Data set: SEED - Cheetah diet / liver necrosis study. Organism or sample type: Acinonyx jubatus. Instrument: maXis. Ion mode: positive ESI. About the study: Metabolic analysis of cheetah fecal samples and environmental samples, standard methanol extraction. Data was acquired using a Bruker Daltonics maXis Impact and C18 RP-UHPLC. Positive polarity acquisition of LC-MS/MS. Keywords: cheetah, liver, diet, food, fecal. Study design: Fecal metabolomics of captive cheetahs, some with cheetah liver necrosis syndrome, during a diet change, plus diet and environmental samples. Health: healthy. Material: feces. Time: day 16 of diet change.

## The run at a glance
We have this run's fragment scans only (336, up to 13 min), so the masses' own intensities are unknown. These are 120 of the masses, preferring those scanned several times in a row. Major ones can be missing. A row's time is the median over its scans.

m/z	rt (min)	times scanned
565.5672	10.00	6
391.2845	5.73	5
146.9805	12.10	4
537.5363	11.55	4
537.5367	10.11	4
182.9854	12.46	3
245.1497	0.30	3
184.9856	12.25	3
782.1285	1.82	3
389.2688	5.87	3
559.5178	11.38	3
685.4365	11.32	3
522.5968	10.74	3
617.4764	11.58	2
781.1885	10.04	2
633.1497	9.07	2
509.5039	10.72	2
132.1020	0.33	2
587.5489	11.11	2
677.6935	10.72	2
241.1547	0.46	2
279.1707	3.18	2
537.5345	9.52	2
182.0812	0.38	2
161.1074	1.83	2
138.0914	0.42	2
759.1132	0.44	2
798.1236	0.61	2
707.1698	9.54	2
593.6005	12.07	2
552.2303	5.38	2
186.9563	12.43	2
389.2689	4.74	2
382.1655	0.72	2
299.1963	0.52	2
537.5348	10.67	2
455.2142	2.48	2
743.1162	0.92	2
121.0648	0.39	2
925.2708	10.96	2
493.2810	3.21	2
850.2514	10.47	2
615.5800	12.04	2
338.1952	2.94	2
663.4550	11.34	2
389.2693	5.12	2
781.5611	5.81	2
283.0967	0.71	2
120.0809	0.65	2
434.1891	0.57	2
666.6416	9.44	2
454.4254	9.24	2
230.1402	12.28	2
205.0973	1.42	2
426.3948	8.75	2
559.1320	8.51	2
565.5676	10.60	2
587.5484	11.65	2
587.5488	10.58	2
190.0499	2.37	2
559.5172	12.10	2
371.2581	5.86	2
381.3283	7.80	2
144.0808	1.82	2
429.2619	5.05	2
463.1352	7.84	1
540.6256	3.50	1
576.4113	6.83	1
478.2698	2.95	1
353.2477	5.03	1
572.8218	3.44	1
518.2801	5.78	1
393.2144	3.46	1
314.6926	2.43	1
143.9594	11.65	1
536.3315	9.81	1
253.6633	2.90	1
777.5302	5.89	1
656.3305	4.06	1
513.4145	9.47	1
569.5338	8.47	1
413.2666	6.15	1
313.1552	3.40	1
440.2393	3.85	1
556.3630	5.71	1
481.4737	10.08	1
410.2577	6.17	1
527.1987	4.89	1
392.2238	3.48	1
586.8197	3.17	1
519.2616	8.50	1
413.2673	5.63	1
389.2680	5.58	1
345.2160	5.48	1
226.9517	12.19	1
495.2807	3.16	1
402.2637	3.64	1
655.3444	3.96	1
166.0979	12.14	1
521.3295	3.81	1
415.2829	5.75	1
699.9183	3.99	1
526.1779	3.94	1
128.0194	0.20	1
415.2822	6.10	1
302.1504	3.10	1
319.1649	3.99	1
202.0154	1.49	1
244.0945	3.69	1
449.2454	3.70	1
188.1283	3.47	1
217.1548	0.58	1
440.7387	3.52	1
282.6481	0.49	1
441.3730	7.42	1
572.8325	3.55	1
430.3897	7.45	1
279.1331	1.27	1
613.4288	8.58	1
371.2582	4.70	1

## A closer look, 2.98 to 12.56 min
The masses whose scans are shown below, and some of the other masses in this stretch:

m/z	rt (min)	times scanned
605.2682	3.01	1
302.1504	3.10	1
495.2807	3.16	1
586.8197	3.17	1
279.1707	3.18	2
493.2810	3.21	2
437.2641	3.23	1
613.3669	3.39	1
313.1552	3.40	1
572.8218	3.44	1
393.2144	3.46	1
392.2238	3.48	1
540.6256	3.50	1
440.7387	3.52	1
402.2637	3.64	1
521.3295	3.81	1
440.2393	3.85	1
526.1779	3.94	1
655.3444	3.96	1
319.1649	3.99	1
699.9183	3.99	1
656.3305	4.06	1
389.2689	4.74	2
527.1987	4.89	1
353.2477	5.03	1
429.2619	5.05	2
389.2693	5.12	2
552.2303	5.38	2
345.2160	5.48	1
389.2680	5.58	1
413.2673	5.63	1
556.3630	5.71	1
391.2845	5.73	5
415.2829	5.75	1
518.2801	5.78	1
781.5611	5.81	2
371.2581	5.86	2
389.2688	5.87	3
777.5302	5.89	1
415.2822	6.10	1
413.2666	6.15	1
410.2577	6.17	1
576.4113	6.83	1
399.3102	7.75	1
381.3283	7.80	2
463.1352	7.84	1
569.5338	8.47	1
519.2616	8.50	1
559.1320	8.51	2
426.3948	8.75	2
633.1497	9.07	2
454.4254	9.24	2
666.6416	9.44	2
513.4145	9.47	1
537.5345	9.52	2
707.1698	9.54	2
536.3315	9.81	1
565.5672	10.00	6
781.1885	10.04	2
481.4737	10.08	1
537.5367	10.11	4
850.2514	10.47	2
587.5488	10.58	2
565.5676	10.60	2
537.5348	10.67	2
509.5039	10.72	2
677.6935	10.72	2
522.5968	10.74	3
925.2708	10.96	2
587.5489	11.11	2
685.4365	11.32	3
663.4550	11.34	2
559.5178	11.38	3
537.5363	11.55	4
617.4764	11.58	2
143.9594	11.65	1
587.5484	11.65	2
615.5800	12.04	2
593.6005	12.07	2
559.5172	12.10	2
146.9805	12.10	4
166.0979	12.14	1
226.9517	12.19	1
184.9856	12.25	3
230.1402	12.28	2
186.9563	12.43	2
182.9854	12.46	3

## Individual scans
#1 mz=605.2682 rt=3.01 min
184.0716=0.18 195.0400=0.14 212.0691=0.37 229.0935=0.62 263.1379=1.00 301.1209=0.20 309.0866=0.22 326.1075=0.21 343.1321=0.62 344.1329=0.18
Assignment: Likely formula C26H36N8O9 ([M+H]+, ion C26H37N8O9+). (p = 0.90). Likely class: Polypeptides.
Peaks:
  184.0716: C7H10N3O3+
  195.0400: C8H7N2O4+
  212.0691: C11H8N4O+•
  229.0935: C8H13N4O4+
  263.1379: C12H17N5O2+•
  309.0866: C17H13N2O4+
Candidates for C26H36N8O9 [M+H]+, with the chance of each:
  NC(=O)CC(N)C(=O)NC(CC(N)=O)C(=O)NC(CC(N)=O)C(=O)N1CCCC1C(=O)NC(Cc1ccccc1)C(=O)O (in silico): 0.23
  other: 0.77

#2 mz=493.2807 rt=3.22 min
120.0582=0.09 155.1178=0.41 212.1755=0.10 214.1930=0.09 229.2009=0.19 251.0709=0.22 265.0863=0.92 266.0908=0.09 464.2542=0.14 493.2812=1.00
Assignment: Likely formula C28H36N4O4 ([M+H]+, ion C28H37N4O4+). (p = 0.92).
Peaks:
  155.1178: C8H15N2O+
  212.1755: C11H22N3O+
  251.0709: C16H11O3+
  265.0863: C17H13O3+
  464.2542: C27H34N3O4+ (loss of CH3N)
  493.2812: C28H37N4O4+ (precursor)
Candidates for C28H36N4O4 [M+H]+, with the chance of each:
  O=C1C2c3cc(ccc3OC2c2ccc(O)cc2)C2CC(O)=NCCCN1CCCCNCCCN2: 0.27
  O=C1CC2NCCCNCCCCN(CCCN1)C(=O)C=Cc1ccc(O)c(c1)Oc1ccc2cc1: 0.15
  O=C1CC2NCCCNCCCCN(CCCN1)C(=O)C1c3c(cccc32)OC1c1ccc(O)cc1: 0.14
  other: 0.44

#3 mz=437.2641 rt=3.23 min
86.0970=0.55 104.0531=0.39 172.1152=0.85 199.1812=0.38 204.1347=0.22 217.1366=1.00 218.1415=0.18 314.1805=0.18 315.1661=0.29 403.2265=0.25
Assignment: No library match. No confident formula. Small ions: 86.0970 C5H12N+.

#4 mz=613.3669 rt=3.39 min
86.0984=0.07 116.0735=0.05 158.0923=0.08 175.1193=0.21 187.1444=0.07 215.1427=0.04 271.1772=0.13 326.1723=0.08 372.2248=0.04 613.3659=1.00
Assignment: Likely formula C27H48N8O8 ([M+H]+, ion C27H49N8O8+). (p = 0.88).
Peaks:
  158.0923: C6H12N3O2+
  175.1193: C6H15N4O2+
  187.1444: C9H19N2O2+
  215.1427: C15H19O+
  271.1772: C12H23N4O3+
  372.2248: C16H30N5O5+
  613.3659: C27H49N8O8+ (precursor)

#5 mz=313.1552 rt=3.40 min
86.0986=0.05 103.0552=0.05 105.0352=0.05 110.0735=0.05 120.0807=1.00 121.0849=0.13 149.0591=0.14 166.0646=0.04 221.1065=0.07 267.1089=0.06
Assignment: [M+H]+ of C18H20N2O3; probably Phe-Phe, NC(Cc1ccccc1)C(=O)NC(Cc1ccccc1)C(=O)O or a near isomer. (p = 0.84). Likely class: Carboxylic acids and derivatives.
Peaks:
  103.0552: C8H7+
  120.0807: C8H10N+ (loss of C10H11NO3)
  149.0591: C9H9O2+ (loss of C9H12N2O)
  166.0646: C12H8N+ (loss of C6H13NO3)
  221.1065: C15H13N2+ (loss of C3H8O3)

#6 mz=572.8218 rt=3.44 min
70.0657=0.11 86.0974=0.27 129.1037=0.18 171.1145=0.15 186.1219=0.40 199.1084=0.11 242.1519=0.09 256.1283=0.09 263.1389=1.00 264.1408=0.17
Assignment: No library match. No confident formula. Small ions: 70.0657 C4H8N+.

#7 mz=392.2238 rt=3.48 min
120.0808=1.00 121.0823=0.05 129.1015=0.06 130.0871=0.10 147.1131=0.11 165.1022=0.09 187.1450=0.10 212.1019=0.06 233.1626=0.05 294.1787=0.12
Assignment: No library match. No confident formula. Small ions: 165.1022 C9H13N2O+, 147.1131 C6H15N2O2+, 120.0808 C8H10N+.

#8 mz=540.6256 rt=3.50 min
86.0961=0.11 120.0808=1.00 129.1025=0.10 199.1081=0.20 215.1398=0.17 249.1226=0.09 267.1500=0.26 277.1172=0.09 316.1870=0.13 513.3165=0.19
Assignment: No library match. No confident formula. Small ions: 129.1025 C6H13N2O+, 120.0808 C8H10N+, 86.0961 C5H12N+.

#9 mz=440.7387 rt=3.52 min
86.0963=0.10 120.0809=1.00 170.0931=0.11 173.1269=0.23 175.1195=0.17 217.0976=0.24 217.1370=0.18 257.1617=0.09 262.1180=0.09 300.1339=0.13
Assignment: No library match. No confident formula. Small ions: 120.0809 C8H10N+, 86.0963 C5H12N+.

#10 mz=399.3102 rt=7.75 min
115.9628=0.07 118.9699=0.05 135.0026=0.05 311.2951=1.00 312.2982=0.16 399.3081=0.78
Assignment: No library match. Candidate ion formulas, none certain: C23H43O5+ 0.27.

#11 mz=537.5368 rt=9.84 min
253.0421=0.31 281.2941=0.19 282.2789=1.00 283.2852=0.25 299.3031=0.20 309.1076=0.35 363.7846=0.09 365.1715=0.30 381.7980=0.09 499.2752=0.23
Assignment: [M+H]+ of C34H68N2O2; probably N-[2-(hexadecanoylamino)ethyl]hexadecanamide, CCCCCCCCCCCCCCCC(=O)NCCNC(=O)CCCCCCCCCCCCCCC or a near isomer.

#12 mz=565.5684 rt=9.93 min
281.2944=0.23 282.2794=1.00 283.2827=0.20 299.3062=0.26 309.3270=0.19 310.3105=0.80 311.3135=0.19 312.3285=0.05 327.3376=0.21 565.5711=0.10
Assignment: [M+H]+ of C36H72N2O2; probably N-[2-(hexadecanoylamino)ethyl]octadecanamide, CCCCCCCCCCCCCCCCCC(=O)NCCNC(=O)CCCCCCCCCCCCCCC or a near isomer. (p = 0.73). Likely class: Fatty Acyls.
Peaks:
  281.2944: C18H37N2+
  282.2794: C18H36NO+
  299.3062: C18H39N2O+
  309.3270: C20H41N2+
  310.3105: C20H40NO+
  327.3376: C20H43N2O+
  565.5711: C36H73N2O2+ (precursor)

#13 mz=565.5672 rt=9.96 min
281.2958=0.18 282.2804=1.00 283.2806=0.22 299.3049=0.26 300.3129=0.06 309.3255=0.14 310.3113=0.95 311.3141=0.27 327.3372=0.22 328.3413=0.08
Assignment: Composition C36H73N2O2+; not identified further. (p = 1.00). Likely class: Fatty Acyls.
Peaks:
  281.2958: C18H37N2+
  299.3049: C18H39N2O+
  309.3255: C20H41N2+
  310.3113: C20H40NO+
  327.3372: C20H43N2O+

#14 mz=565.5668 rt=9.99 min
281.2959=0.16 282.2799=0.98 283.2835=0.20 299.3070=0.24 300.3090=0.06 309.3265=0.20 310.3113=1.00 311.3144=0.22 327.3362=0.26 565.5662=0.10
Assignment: [M+H]+ of C36H72N2O2; probably N-[2-(hexadecanoylamino)ethyl]octadecanamide, CCCCCCCCCCCCCCCCCC(=O)NCCNC(=O)CCCCCCCCCCCCCCC or a near isomer. (p = 0.73). Likely class: Fatty Acyls.
Peaks:
  281.2959: C18H37N2+
  282.2799: C18H36NO+
  299.3070: C18H39N2O+
  309.3265: C20H41N2+
  310.3113: C20H40NO+
  327.3362: C20H43N2O+
  565.5662: C36H73N2O2+ (precursor)

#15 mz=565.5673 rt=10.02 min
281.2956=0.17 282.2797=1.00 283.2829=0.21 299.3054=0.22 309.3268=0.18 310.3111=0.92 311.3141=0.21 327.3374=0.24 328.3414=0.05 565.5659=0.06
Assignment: [M+H]+ of C36H72N2O2; probably N-[2-(hexadecanoylamino)ethyl]octadecanamide, CCCCCCCCCCCCCCCCCC(=O)NCCNC(=O)CCCCCCCCCCCCCCC or a near isomer. (p = 0.73). Likely class: Fatty Acyls.
Peaks:
  281.2956: C18H37N2+
  282.2797: C18H36NO+
  299.3054: C18H39N2O+
  309.3268: C20H41N2+
  310.3111: C20H40NO+
  327.3374: C20H43N2O+
  565.5659: C36H73N2O2+ (precursor)

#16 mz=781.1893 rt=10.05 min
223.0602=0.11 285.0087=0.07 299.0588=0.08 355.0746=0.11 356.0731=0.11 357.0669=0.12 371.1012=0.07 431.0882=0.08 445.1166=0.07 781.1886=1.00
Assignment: Reads as siloxane background ion. (p = 0.95)

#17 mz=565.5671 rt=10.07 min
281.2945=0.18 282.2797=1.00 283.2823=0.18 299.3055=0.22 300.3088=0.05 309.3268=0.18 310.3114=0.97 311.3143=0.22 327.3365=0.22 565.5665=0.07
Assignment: [M+H]+ of C36H72N2O2; probably N-[2-(hexadecanoylamino)ethyl]octadecanamide, CCCCCCCCCCCCCCCCCC(=O)NCCNC(=O)CCCCCCCCCCCCCCC or a near isomer. (p = 0.73). Likely class: Fatty Acyls.
Peaks:
  281.2945: C18H37N2+
  282.2797: C18H36NO+
  299.3055: C18H39N2O+
  309.3268: C20H41N2+
  310.3114: C20H40NO+
  327.3365: C20H43N2O+
  565.5665: C36H73N2O2+ (precursor)

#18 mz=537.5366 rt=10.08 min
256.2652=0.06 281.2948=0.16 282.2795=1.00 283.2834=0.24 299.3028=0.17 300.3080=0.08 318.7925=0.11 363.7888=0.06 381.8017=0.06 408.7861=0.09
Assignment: [M+H]+ of C34H68N2O2; a weak lead is N-[2-(hexadecanoylamino)ethyl]hexadecanamide, CCCCCCCCCCCCCCCC(=O)NCCNC(=O)CCCCCCCCCCCCCCC or something close to it. (p = 0.64). Likely class: Fatty Acyls.
Peaks:
  281.2948: C18H37N2+
  282.2795: C18H36NO+

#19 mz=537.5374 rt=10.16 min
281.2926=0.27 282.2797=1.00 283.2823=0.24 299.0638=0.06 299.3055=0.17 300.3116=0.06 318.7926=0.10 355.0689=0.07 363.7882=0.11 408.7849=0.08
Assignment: [M+H]+ of C34H68N2O2; a weak lead is N-[2-(hexadecanoylamino)ethyl]hexadecanamide, CCCCCCCCCCCCCCCC(=O)NCCNC(=O)CCCCCCCCCCCCCCC or something close to it. (p = 0.66). Likely class: Fatty Acyls. A better scan would help confirm this.
Peaks:
  282.2797: C18H36NO+
  299.3055: C18H39N2O+

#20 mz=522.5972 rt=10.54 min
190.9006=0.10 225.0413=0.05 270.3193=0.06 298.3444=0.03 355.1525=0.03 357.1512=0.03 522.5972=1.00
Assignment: Ion formula probably C36H76N+. A better scan would help confirm this.

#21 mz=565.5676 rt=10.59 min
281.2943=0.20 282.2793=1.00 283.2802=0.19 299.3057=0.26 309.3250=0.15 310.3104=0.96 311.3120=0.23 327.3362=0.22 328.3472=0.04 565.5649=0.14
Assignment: [M+H]+ of C36H72N2O2; probably N-[2-(hexadecanoylamino)ethyl]octadecanamide, CCCCCCCCCCCCCCCCCC(=O)NCCNC(=O)CCCCCCCCCCCCCCC or a near isomer. (p = 0.73). Likely class: Fatty Acyls.
Peaks:
  281.2943: C18H37N2+
  282.2793: C18H36NO+
  299.3057: C18H39N2O+
  310.3104: C20H40NO+
  327.3362: C20H43N2O+
  565.5649: C36H73N2O2+ (precursor)

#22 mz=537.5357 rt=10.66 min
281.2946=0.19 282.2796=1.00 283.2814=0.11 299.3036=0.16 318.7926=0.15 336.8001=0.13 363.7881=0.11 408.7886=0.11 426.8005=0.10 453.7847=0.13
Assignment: [M+H]+ of C34H68N2O2; a weak lead is N-[2-(hexadecanoylamino)ethyl]hexadecanamide, CCCCCCCCCCCCCCCC(=O)NCCNC(=O)CCCCCCCCCCCCCCC or something close to it. (p = 0.64). Likely class: Fatty Acyls.
Peaks:
  281.2946: C18H37N2+
  282.2796: C18H36NO+

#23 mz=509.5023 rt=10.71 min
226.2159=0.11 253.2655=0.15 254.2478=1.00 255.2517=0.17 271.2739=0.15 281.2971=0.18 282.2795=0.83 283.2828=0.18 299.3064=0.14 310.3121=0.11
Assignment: [M+H]+ of C32H64N2O2; a weak lead is N-[2-(tetradecanoylamino)ethyl]hexadecanamide, CCCCCCCCCCCCCCCC(=O)NCCNC(=O)CCCCCCCCCCCCC or something close to it. (p = 0.50). Likely class: Fatty Acyls.
Peaks:
  226.2159: C14H28NO+
  254.2478: C16H32NO+
  271.2739: C16H35N2O+
  282.2795: C18H36NO+
  299.3064: C18H39N2O+

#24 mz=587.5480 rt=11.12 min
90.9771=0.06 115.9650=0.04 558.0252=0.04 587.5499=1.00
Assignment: Reads as inorganic or metal-containing ion. A better scan would help confirm this. (p = 0.78)

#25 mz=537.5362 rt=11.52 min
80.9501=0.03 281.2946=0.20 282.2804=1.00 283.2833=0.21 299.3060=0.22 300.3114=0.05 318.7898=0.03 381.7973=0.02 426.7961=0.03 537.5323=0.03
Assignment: Composition C34H69N2O2+; not identified further.

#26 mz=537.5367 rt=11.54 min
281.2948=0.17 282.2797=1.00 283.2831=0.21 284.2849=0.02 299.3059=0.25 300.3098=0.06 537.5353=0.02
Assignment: [M+H]+ of C34H68N2O2; a weak lead is N-[2-(hexadecanoylamino)ethyl]hexadecanamide, CCCCCCCCCCCCCCCC(=O)NCCNC(=O)CCCCCCCCCCCCCCC or something close to it. (p = 0.68). Likely class: Fatty Acyls.
Peaks:
  281.2948: C18H37N2+
  282.2797: C18H36NO+
  299.3059: C18H39N2O+
  537.5353: C34H69N2O2+ (precursor)

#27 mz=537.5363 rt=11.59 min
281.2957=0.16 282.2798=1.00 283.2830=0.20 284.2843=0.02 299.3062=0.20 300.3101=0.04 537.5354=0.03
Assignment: [M+H]+ of C34H68N2O2; a weak lead is N-[2-(hexadecanoylamino)ethyl]hexadecanamide, CCCCCCCCCCCCCCCC(=O)NCCNC(=O)CCCCCCCCCCCCCCC or something close to it. (p = 0.68). Likely class: Fatty Acyls.
Peaks:
  281.2957: C18H37N2+
  282.2798: C18H36NO+
  299.3062: C18H39N2O+
  537.5354: C34H69N2O2+ (precursor)

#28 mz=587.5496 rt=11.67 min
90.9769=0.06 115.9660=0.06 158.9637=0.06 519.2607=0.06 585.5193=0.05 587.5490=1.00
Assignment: Reads as inorganic or metal-containing ion. (p = 0.65)

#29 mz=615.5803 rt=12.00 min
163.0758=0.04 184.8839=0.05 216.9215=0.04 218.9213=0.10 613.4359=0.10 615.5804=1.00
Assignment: Reads as inorganic or metal-containing ion. A better scan would help confirm this. (p = 0.78)

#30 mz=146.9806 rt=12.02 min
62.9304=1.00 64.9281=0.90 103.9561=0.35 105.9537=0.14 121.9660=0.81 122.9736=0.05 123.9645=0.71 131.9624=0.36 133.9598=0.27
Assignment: Reads as inorganic or metal-containing ion. (p = 0.80)

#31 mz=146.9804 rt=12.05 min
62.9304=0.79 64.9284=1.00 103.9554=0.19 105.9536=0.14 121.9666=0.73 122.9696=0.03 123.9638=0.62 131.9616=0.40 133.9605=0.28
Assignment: Reads as inorganic or metal-containing ion. (p = 0.80)

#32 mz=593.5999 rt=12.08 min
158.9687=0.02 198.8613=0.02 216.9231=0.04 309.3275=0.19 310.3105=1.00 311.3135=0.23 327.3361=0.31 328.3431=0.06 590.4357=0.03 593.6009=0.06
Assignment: [M+H]+ of C38H76N2O2; probably CCCCCCCCCCCCCCCCCC(=O)NCCNC(=O)CCCCCCCCCCCCCCCCC or a near isomer. (p = 0.75). Likely class: Fatty Acyls.
Peaks:
  309.3275: C20H41N2+
  310.3105: C20H40NO+
  327.3361: C20H43N2O+
  593.6009: C38H77N2O2+ (precursor)

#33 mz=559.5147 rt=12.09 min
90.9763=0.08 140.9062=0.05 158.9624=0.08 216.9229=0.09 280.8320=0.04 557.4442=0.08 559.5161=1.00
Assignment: Reads as inorganic or metal-containing ion. (p = 0.80)

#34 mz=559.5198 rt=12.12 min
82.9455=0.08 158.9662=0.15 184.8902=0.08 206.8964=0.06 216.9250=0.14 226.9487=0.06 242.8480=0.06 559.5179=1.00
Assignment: Reads as inorganic or metal-containing ion. (p = 0.80)

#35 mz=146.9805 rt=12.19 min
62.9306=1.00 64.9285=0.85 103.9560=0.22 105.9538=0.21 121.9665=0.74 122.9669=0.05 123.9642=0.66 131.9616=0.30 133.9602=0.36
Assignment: Reads as inorganic or metal-containing ion. (p = 0.80)

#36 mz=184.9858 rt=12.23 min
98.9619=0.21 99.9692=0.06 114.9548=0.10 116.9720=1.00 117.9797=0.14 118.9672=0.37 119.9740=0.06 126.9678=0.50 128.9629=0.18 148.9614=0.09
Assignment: Reads as inorganic or metal-containing ion. (p = 0.80)

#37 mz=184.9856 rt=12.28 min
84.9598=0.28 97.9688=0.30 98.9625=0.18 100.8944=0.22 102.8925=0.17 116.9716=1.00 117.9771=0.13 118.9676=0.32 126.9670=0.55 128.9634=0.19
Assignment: Reads as inorganic or metal-containing ion. (p = 0.80)

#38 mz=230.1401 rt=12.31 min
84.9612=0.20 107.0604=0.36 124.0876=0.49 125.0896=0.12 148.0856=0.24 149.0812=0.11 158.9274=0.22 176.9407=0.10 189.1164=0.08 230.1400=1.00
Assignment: Ion formula probably C12H16N5+. A better scan would help confirm this.

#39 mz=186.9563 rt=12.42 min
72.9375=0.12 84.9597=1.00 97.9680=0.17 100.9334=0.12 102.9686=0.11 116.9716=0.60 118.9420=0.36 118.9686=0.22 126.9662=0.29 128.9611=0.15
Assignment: Reads as inorganic or metal-containing ion. (p = 0.80)

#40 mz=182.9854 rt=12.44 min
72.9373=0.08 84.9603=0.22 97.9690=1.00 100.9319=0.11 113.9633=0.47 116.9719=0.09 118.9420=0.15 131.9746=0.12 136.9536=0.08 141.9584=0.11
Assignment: Reads as inorganic or metal-containing ion. (p = 0.80)

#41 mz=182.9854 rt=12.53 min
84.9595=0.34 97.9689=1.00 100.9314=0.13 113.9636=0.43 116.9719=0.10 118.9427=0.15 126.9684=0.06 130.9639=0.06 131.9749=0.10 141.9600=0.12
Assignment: Reads as inorganic or metal-containing ion. (p = 0.80)

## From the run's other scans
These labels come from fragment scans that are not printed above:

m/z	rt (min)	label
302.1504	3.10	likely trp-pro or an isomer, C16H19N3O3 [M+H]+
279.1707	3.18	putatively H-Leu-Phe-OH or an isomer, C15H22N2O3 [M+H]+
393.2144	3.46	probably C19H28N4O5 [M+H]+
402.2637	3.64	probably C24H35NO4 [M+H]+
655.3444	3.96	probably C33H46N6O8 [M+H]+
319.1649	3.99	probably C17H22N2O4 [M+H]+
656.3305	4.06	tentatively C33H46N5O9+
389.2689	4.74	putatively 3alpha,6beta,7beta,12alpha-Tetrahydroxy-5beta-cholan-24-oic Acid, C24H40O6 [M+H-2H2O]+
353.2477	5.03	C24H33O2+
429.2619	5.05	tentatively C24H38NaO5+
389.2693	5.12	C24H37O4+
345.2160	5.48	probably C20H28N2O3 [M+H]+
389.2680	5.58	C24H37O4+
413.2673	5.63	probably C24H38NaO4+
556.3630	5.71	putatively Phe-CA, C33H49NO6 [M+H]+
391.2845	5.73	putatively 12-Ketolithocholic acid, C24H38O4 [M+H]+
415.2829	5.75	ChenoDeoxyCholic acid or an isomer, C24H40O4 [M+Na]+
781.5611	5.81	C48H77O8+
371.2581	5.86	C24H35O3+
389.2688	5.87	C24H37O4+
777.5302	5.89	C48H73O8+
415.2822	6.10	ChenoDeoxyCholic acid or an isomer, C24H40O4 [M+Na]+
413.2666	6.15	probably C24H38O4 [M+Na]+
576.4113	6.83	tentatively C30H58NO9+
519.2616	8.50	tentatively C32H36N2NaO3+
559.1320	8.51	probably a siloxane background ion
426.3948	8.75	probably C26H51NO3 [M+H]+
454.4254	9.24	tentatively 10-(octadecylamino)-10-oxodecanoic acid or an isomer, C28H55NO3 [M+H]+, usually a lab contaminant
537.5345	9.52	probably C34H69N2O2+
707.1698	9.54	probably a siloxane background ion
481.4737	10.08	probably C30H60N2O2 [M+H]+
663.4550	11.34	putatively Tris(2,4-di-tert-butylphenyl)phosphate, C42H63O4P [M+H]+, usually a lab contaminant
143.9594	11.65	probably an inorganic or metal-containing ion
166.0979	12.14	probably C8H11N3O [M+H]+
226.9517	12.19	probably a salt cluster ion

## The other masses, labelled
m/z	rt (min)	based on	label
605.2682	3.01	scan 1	probably C26H36N8O9 [M+H]+
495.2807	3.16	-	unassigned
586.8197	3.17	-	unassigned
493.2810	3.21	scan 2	probably C28H36N4O4 [M+H]+
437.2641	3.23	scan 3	unassigned
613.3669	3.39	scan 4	probably C27H48N8O8 [M+H]+
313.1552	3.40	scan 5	likely Phe-Phe or an isomer, C18H20N2O3 [M+H]+
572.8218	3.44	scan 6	unassigned
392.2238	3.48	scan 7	unassigned
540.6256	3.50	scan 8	unassigned
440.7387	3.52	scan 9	unassigned
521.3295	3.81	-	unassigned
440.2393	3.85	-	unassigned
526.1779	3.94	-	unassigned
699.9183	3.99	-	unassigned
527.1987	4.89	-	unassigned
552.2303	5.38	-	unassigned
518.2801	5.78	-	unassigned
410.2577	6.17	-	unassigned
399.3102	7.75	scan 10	unassigned
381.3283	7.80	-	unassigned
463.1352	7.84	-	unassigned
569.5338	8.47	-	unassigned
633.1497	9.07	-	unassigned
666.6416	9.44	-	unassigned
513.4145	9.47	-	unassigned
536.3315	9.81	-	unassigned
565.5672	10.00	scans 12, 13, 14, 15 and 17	likely N-[2-(hexadecanoylamino)ethyl]octadecanamide or an isomer, C36H72N2O2 [M+H]+, usually a lab contaminant
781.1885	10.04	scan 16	probably a siloxane background ion
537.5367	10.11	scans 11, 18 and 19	likely N-[2-(hexadecanoylamino)ethyl]hexadecanamide or an isomer, C34H68N2O2 [M+H]+, usually a lab contaminant
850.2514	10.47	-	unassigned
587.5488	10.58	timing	probably [M+Na]+ of the molecule that gives 565.5676 (likely N-[2-(hexadecanoylamino)ethyl]octadecanamide or an isomer), usually a lab contaminant
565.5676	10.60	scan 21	likely N-[2-(hexadecanoylamino)ethyl]octadecanamide or an isomer, C36H72N2O2 [M+H]+, usually a lab contaminant
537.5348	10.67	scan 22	tentatively N-[2-(hexadecanoylamino)ethyl]hexadecanamide or an isomer, C34H68N2O2 [M+H]+, usually a lab contaminant
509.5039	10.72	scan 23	tentatively N-[2-(tetradecanoylamino)ethyl]hexadecanamide or an isomer, C32H64N2O2 [M+H]+, usually a lab contaminant
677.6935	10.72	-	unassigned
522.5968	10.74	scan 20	tentatively C36H76N+
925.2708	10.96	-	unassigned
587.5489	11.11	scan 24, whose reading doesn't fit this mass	unassigned
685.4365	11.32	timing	probably [M+Na]+ of the molecule that gives 663.4550 (putatively Tris(2,4-di-tert-butylphenyl)phosphate), usually a lab contaminant
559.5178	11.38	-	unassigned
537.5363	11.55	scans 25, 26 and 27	tentatively N-[2-(hexadecanoylamino)ethyl]hexadecanamide or an isomer, C34H68N2O2 [M+H]+, usually a lab contaminant
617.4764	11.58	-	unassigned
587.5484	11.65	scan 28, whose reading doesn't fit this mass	unassigned
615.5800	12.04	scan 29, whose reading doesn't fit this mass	unassigned
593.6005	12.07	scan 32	likely CCCCCCCCCCCCCCCCCC(=O)NCCNC(=O)CCCCCCCCCCCCCCCCC or an isomer, C38H76N2O2 [M+H]+, usually a lab contaminant
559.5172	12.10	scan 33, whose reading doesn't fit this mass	unassigned
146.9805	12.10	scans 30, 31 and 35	probably an inorganic or metal-containing ion
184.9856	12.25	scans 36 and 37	probably an inorganic or metal-containing ion
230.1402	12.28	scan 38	tentatively C12H16N5+
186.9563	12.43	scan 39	probably an inorganic or metal-containing ion
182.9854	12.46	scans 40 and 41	probably an inorganic or metal-containing ion

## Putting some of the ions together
- At 10.60 min, 2 masses probably come from one molecule, likely N-[2-(hexadecanoylamino)ethyl]octadecanamide or an isomer (C36H72N2O2), usually a lab contaminant: 565.5676 [M+H]+ and 587.5488 [M+Na]+.
- At 11.34 min, 2 masses probably come from one molecule, putatively Tris(2,4-di-tert-butylphenyl)phosphate (C42H63O4P), usually a lab contaminant: 663.4550 [M+H]+ and 685.4365 [M+Na]+.